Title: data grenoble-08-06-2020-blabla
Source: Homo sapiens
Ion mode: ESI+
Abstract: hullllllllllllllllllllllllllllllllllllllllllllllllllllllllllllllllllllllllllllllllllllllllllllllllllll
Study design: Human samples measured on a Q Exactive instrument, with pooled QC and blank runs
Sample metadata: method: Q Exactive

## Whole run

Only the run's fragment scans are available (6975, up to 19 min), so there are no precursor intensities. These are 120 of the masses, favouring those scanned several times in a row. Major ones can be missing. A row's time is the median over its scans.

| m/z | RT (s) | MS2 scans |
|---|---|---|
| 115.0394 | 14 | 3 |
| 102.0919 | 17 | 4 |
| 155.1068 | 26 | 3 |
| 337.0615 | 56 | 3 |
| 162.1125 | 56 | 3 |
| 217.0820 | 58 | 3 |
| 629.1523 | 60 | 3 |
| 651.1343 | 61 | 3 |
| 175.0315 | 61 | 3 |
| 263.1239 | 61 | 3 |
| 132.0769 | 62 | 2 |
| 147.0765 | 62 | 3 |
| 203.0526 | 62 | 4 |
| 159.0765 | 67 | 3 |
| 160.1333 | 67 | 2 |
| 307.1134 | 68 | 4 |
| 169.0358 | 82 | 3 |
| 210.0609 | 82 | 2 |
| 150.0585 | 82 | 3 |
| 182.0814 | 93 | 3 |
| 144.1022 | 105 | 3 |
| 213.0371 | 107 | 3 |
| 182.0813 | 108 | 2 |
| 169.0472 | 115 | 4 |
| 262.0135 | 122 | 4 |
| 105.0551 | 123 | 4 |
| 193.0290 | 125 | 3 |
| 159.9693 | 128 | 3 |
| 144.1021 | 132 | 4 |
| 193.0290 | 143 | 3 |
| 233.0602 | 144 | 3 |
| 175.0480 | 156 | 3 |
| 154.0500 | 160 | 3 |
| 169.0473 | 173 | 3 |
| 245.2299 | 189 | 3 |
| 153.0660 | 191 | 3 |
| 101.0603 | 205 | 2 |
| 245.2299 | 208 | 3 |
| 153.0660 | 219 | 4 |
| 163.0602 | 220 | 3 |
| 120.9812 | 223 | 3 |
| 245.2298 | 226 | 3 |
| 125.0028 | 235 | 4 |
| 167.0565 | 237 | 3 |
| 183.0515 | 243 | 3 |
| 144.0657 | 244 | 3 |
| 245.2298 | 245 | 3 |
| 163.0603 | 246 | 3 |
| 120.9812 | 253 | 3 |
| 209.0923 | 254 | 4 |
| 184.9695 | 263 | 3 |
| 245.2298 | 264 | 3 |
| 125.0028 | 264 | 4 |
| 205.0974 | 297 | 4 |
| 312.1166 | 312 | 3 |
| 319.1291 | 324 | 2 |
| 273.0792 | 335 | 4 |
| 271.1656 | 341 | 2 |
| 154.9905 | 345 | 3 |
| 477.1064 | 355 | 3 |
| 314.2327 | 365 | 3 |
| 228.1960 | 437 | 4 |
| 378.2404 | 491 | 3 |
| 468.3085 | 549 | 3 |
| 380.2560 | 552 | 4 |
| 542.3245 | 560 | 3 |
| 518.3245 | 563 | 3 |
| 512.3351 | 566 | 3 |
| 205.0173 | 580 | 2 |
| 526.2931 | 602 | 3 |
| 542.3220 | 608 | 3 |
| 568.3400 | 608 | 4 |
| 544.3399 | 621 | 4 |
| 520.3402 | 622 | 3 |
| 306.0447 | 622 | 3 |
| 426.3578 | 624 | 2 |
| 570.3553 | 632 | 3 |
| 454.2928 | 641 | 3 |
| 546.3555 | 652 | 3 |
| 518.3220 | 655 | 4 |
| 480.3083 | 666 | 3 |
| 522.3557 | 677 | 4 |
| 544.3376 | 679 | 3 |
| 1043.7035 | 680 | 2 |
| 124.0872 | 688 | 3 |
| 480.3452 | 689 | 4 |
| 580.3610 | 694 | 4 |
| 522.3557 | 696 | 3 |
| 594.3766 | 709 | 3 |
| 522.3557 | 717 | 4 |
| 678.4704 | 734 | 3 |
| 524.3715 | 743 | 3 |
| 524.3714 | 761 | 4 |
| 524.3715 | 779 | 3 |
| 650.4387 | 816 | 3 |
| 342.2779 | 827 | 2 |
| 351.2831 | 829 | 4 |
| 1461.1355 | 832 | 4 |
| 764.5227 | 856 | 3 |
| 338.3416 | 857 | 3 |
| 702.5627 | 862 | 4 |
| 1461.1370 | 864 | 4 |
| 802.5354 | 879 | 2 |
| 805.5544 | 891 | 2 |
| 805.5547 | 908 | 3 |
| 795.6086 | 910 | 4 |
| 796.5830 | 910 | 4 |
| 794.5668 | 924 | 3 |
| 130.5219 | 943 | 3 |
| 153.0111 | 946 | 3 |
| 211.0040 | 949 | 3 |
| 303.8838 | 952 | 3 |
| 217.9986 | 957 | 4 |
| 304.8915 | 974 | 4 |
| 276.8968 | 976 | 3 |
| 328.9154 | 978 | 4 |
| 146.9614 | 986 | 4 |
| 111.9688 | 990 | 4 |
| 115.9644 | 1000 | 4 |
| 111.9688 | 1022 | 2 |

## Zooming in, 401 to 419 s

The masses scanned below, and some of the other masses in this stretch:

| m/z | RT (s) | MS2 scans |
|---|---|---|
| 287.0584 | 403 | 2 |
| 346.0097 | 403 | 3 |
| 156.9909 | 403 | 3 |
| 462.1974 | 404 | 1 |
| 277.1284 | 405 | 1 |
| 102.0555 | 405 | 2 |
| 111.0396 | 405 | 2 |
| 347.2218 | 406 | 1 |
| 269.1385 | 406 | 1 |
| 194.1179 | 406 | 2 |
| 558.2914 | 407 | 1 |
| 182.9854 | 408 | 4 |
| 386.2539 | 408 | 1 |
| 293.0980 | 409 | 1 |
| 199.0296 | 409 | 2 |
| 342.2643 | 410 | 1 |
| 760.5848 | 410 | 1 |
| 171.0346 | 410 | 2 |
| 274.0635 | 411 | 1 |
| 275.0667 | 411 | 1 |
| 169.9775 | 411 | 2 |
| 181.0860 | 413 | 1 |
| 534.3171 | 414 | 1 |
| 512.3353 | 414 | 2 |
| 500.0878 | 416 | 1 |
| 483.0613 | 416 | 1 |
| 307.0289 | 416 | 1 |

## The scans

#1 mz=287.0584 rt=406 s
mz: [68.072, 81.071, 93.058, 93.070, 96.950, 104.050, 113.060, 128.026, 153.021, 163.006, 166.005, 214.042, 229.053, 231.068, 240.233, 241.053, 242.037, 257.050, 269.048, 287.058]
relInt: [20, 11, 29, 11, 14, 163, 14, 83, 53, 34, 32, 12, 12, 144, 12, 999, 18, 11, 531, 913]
Ion formula C15H12ClN2O2+; adduct and structure open.

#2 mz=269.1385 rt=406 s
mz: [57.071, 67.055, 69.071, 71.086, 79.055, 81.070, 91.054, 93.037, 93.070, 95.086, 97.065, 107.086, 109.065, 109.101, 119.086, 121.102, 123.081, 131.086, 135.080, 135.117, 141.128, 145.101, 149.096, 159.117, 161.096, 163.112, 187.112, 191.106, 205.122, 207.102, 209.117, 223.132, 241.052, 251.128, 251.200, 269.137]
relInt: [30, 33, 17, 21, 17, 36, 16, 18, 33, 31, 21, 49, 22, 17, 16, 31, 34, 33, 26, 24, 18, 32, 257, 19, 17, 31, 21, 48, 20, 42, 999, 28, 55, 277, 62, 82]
Likely formula C14H20O5 ([M+H]+, ion C14H21O5+). Confidence 0.90.
Chance of each structure for C14H20O5 [M+H]+: 3,4-dimethyl-5-carboxyethyl-2-furanpentanoic acid, Cc1c(CCCCC(=O)O)oc(CCC(=O)O)c1C 0.45; CCCCCc1oc(CCC(=O)O)c(C(=O)O)c1C 0.21; 2-[3-(carboxymethyl)-5-hydroxy-1-adamantyl]acetic acid, O=C(O)CC12CC3CC(O)(C1)CC(CC(=O)O)(C3)C2 0.04; CC1CCC2CC(=O)OC3OC4(C)CCC1C23OO4 0.03; none of these 0.27
Annotated peaks: 107.086: C8H11+ loss of C6H10O5; 149.096: C10H13O+ loss of C4H8O4; 207.102: C12H15O3+ loss of C2H6O2; 209.117: C12H17O3+ loss of C2H4O2; 269.137: precursor

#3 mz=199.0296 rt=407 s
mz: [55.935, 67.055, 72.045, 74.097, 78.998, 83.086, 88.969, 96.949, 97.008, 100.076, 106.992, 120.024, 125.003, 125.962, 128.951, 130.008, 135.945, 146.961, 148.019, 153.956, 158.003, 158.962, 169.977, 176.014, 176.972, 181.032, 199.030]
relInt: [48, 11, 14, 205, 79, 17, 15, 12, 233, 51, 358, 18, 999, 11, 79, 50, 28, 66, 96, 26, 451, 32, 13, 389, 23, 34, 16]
No formula scored well. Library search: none.

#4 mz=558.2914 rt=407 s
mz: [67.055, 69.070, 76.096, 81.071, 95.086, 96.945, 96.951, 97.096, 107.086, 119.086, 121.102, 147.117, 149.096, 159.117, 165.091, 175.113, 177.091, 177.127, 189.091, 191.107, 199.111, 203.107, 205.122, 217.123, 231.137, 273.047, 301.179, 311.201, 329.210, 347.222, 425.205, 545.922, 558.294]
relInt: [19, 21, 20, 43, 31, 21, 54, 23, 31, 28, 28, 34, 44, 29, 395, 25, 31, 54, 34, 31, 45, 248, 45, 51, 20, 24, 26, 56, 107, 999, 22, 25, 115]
Likely formula C27H40O11 ([M+NH4]+, ion C27H44NO11+).

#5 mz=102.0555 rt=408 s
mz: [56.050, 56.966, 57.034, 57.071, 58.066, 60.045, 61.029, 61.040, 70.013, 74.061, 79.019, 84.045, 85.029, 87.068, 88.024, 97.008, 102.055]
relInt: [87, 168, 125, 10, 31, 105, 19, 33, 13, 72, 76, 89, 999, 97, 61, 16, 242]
Likely formula C4H7NO2 ([M+H]+, ion C4H8NO2+). Confidence 0.75.
Chance of each structure for C4H7NO2 [M+H]+: Acetoacetamide, CC(=O)CC(N)=O 0.27; none of these 0.73
Annotated peaks: 56.050: C3H6N+ loss of CH2O2; 57.034: C3H5O+ loss of CH3NO; 60.045: C2H6NO+ loss of C2H2O; 74.061: C3H8NO+ loss of CO; 84.045: C4H6NO+ loss of H2O; 85.029: C4H5O2+ loss of NH3; 102.055: precursor

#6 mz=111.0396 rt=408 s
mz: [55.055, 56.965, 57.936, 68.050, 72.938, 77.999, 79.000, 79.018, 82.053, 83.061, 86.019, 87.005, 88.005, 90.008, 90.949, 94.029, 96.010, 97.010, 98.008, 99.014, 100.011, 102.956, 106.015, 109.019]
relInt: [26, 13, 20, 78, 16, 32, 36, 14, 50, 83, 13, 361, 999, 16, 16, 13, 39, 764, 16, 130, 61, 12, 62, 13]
No formula scored well. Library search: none.

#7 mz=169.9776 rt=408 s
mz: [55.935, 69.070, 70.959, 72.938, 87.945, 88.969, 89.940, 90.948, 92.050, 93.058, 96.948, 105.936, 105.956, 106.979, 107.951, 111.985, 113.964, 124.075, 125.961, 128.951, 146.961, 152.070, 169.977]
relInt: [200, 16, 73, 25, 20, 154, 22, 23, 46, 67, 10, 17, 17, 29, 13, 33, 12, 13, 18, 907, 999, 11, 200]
Likely inorganic or metal-containing ion. Confidence 0.80.

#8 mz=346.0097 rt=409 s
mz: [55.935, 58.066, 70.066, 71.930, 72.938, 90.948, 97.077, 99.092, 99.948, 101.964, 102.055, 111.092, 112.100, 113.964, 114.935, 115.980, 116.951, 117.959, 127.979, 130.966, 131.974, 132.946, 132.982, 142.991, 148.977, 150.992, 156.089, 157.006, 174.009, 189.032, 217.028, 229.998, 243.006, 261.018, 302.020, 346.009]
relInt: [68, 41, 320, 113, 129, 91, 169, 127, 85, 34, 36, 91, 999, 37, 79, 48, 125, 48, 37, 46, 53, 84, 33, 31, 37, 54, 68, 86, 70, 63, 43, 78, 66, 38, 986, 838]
Reads as iron adduct ion (FeC10H14N2O8+). Confidence 0.67.

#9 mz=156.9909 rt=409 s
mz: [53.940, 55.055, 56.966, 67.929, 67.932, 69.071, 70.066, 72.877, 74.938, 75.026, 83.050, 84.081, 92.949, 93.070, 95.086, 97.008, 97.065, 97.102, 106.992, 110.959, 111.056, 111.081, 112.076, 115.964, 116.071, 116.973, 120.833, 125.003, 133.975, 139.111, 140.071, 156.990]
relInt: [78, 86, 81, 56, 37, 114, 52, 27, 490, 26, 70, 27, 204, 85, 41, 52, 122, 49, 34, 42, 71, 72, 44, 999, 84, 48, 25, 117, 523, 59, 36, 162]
Likely inorganic or metal-containing ion. Confidence 0.80.

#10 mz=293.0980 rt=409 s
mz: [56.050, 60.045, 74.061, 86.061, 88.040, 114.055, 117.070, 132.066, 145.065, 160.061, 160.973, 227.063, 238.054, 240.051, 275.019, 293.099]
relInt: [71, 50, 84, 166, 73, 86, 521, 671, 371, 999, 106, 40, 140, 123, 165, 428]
Likely EDTA, O=C(O)CN(CCN(CC(=O)O)CC(=O)O)CC(=O)O (C10H16N2O8, [M+H]+). Confidence 0.83.
Chance of each structure for C10H16N2O8 [M+H]+: EDTA, O=C(O)CN(CCN(CC(=O)O)CC(=O)O)CC(=O)O 0.83; O=CC(O)N(CCN(CC(=O)O)CC(=O)O)CC(=O)O 0.04; none of these 0.13
Annotated peaks: 56.050: C3H6N+; 60.045: C2H6NO+; 74.061: C3H8NO+; 86.061: C4H8NO+; 88.040: C3H6NO2+; 114.055: C5H8NO2+ loss of C5H9NO6; 117.070: C9H9+; 132.066: C5H10NO3+ loss of C5H7NO5; 160.061: C6H10NO4+ (*CCN(CC(=O)O)CC(=O)O); 240.051: C10H10NO6+ loss of 2 H2O + NH3; 293.099: precursor

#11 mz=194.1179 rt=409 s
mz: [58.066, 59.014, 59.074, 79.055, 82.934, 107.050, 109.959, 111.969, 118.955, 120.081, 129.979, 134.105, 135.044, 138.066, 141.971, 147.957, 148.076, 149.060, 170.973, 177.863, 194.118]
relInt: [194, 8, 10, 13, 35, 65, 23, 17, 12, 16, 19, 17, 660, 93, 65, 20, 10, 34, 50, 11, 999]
[M]+ of C11H16NO2; best candidate, uncertain: (4-carboxyphenyl)methyl-trimethylazanium, C[N+](C)(C)Cc1ccc(C(=O)O)cc1. Confidence 0.55.
Chance of each structure for C11H16NO2 [M]+: (4-carboxyphenyl)methyl-trimethylazanium, C[N+](C)(C)Cc1ccc(C(=O)O)cc1 0.55; (3-carboxyphenyl)methyl-trimethylazanium, C[N+](C)(C)Cc1cccc(C(=O)O)c1 0.06; none of these 0.39
Annotated peaks: 58.066: C3H8N+ loss of C8H8O2; 107.050: C7H7O+ loss of C4H9NO; 135.044: C8H7O2+ loss of C3H9N; 149.060: C9H9O2+ loss of C2H7N; 194.118: precursor

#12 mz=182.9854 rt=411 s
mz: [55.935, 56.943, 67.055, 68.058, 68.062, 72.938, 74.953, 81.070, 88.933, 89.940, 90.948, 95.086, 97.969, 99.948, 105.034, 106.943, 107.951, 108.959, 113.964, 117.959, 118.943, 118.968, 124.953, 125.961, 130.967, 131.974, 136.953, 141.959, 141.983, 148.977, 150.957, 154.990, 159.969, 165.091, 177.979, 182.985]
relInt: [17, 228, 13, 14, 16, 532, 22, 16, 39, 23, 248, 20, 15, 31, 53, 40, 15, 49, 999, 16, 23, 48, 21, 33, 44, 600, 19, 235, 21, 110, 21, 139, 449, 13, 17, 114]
Likely inorganic or metal-containing ion. Confidence 0.80.

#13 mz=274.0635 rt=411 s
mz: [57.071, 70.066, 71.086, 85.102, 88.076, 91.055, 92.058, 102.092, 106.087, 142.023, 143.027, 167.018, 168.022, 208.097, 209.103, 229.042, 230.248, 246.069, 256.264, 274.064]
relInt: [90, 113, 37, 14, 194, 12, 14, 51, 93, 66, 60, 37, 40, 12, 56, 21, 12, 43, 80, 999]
Mass differences fit CO to 246.069, CH3NO to 229.042. Low-mass fragments fit 91.055 C7H7+, 71.086 C5H11+, 70.066 C4H8N+. Possible markers: 70.066 (proline immonium). Tentative formulas, best first: C15H13ClNO2+ 0.17. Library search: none.

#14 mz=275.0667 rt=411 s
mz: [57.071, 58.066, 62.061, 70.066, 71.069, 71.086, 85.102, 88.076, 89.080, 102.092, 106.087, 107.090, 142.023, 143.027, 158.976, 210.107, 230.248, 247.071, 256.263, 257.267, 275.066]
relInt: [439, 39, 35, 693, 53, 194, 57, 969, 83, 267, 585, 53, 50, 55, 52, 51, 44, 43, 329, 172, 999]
Low-mass fragments fit 85.102 C6H13+, 71.086 C5H11+, 70.066 C4H8N+. Possible markers: 70.066 (proline immonium). No formula scored well. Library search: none.

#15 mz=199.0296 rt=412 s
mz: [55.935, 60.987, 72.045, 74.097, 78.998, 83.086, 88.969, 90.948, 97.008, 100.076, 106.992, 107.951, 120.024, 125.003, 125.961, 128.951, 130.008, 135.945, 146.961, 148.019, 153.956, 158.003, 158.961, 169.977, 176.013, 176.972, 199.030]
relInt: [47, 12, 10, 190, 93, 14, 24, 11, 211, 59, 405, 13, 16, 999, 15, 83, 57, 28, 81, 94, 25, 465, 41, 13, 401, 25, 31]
No formula scored well. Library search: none.

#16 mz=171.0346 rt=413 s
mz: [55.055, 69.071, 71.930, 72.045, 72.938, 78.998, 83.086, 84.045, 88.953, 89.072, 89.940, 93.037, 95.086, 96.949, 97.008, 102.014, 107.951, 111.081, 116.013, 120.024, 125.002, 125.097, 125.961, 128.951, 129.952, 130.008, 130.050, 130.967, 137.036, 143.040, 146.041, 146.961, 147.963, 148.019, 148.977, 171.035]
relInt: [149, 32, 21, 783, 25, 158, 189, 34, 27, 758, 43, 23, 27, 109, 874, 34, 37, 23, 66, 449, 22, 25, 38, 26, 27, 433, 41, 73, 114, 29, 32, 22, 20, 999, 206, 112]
No formula scored well. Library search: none.

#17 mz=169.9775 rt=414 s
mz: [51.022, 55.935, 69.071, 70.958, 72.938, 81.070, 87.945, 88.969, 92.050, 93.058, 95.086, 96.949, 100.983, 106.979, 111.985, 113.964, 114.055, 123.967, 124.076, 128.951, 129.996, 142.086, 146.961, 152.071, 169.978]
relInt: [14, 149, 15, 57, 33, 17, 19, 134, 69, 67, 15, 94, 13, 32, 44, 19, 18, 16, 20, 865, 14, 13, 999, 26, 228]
Likely inorganic or metal-containing ion. Confidence 0.80.

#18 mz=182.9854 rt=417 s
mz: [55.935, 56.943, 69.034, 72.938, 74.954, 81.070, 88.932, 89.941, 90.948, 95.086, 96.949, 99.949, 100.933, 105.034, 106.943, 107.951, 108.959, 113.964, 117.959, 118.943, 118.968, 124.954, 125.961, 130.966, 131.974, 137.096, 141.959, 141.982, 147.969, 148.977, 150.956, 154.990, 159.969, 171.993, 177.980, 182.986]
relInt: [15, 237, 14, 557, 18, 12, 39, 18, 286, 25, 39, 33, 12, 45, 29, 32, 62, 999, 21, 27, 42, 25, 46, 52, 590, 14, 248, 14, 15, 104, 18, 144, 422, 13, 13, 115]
Likely inorganic or metal-containing ion. Confidence 0.80.

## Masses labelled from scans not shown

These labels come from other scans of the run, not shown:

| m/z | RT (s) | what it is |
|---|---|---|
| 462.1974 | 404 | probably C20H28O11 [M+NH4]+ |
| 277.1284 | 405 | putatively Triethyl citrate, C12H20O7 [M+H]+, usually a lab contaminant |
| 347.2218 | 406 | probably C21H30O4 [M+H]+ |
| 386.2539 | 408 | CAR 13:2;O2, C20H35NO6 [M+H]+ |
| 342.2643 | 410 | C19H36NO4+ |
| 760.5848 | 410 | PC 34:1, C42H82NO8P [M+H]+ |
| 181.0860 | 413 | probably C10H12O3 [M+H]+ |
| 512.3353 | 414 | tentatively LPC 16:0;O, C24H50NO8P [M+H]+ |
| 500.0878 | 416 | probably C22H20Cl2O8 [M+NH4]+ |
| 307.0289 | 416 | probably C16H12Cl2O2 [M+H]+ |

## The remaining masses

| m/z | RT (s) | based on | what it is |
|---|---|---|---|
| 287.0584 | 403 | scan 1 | probably C15H12ClN2O2+ |
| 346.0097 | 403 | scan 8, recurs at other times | probably an iron adduct ion (perhaps background, or a peak's tail) |
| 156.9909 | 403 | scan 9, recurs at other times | probably an inorganic or metal-containing ion (perhaps background, or a peak's tail) |
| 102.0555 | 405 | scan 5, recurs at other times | probably C4H7NO2 [M+H]+ (perhaps background, or a peak's tail) |
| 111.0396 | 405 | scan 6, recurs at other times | unlabelled (perhaps background, or a peak's tail) |
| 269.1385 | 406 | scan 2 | probably C14H20O5 [M+H]+ |
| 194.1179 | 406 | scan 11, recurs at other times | tentatively (4-carboxyphenyl)methyl-trimethylazanium, C11H16NO2 [M]+, usually a lab contaminant (perhaps background, or a peak's tail) |
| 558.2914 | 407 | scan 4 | probably C27H40O11 [M+NH4]+ |
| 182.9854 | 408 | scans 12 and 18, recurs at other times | probably an inorganic or metal-containing ion (perhaps background, or a peak's tail) |
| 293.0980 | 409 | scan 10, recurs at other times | likely EDTA, C10H16N2O8 [M+H]+, usually a lab contaminant (perhaps background, or a peak's tail) |
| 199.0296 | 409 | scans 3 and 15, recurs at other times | unlabelled (perhaps background, or a peak's tail) |
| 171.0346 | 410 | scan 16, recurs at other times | unlabelled (perhaps background, or a peak's tail) |
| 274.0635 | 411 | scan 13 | unlabelled |
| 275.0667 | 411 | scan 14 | unlabelled |
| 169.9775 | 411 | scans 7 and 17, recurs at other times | probably an inorganic or metal-containing ion (perhaps background, or a peak's tail) |
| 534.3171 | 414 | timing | probably [M+Na]+ of the molecule that gives 512.3353 (tentatively LPC 16:0;O) |
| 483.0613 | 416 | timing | probably [M+H]+ of the molecule that gives 500.0878 (C22H20Cl2O8) |

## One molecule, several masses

- At 414 s, 2 masses probably come from one molecule, tentatively LPC 16:0;O (C24H50NO8P): 512.3353 [M+H]+ and 534.3171 [M+Na]+.
- At 416 s, 2 masses probably come from one molecule, C22H20Cl2O8: 500.0878 [M+NH4]+ and 483.0613 [M+H]+.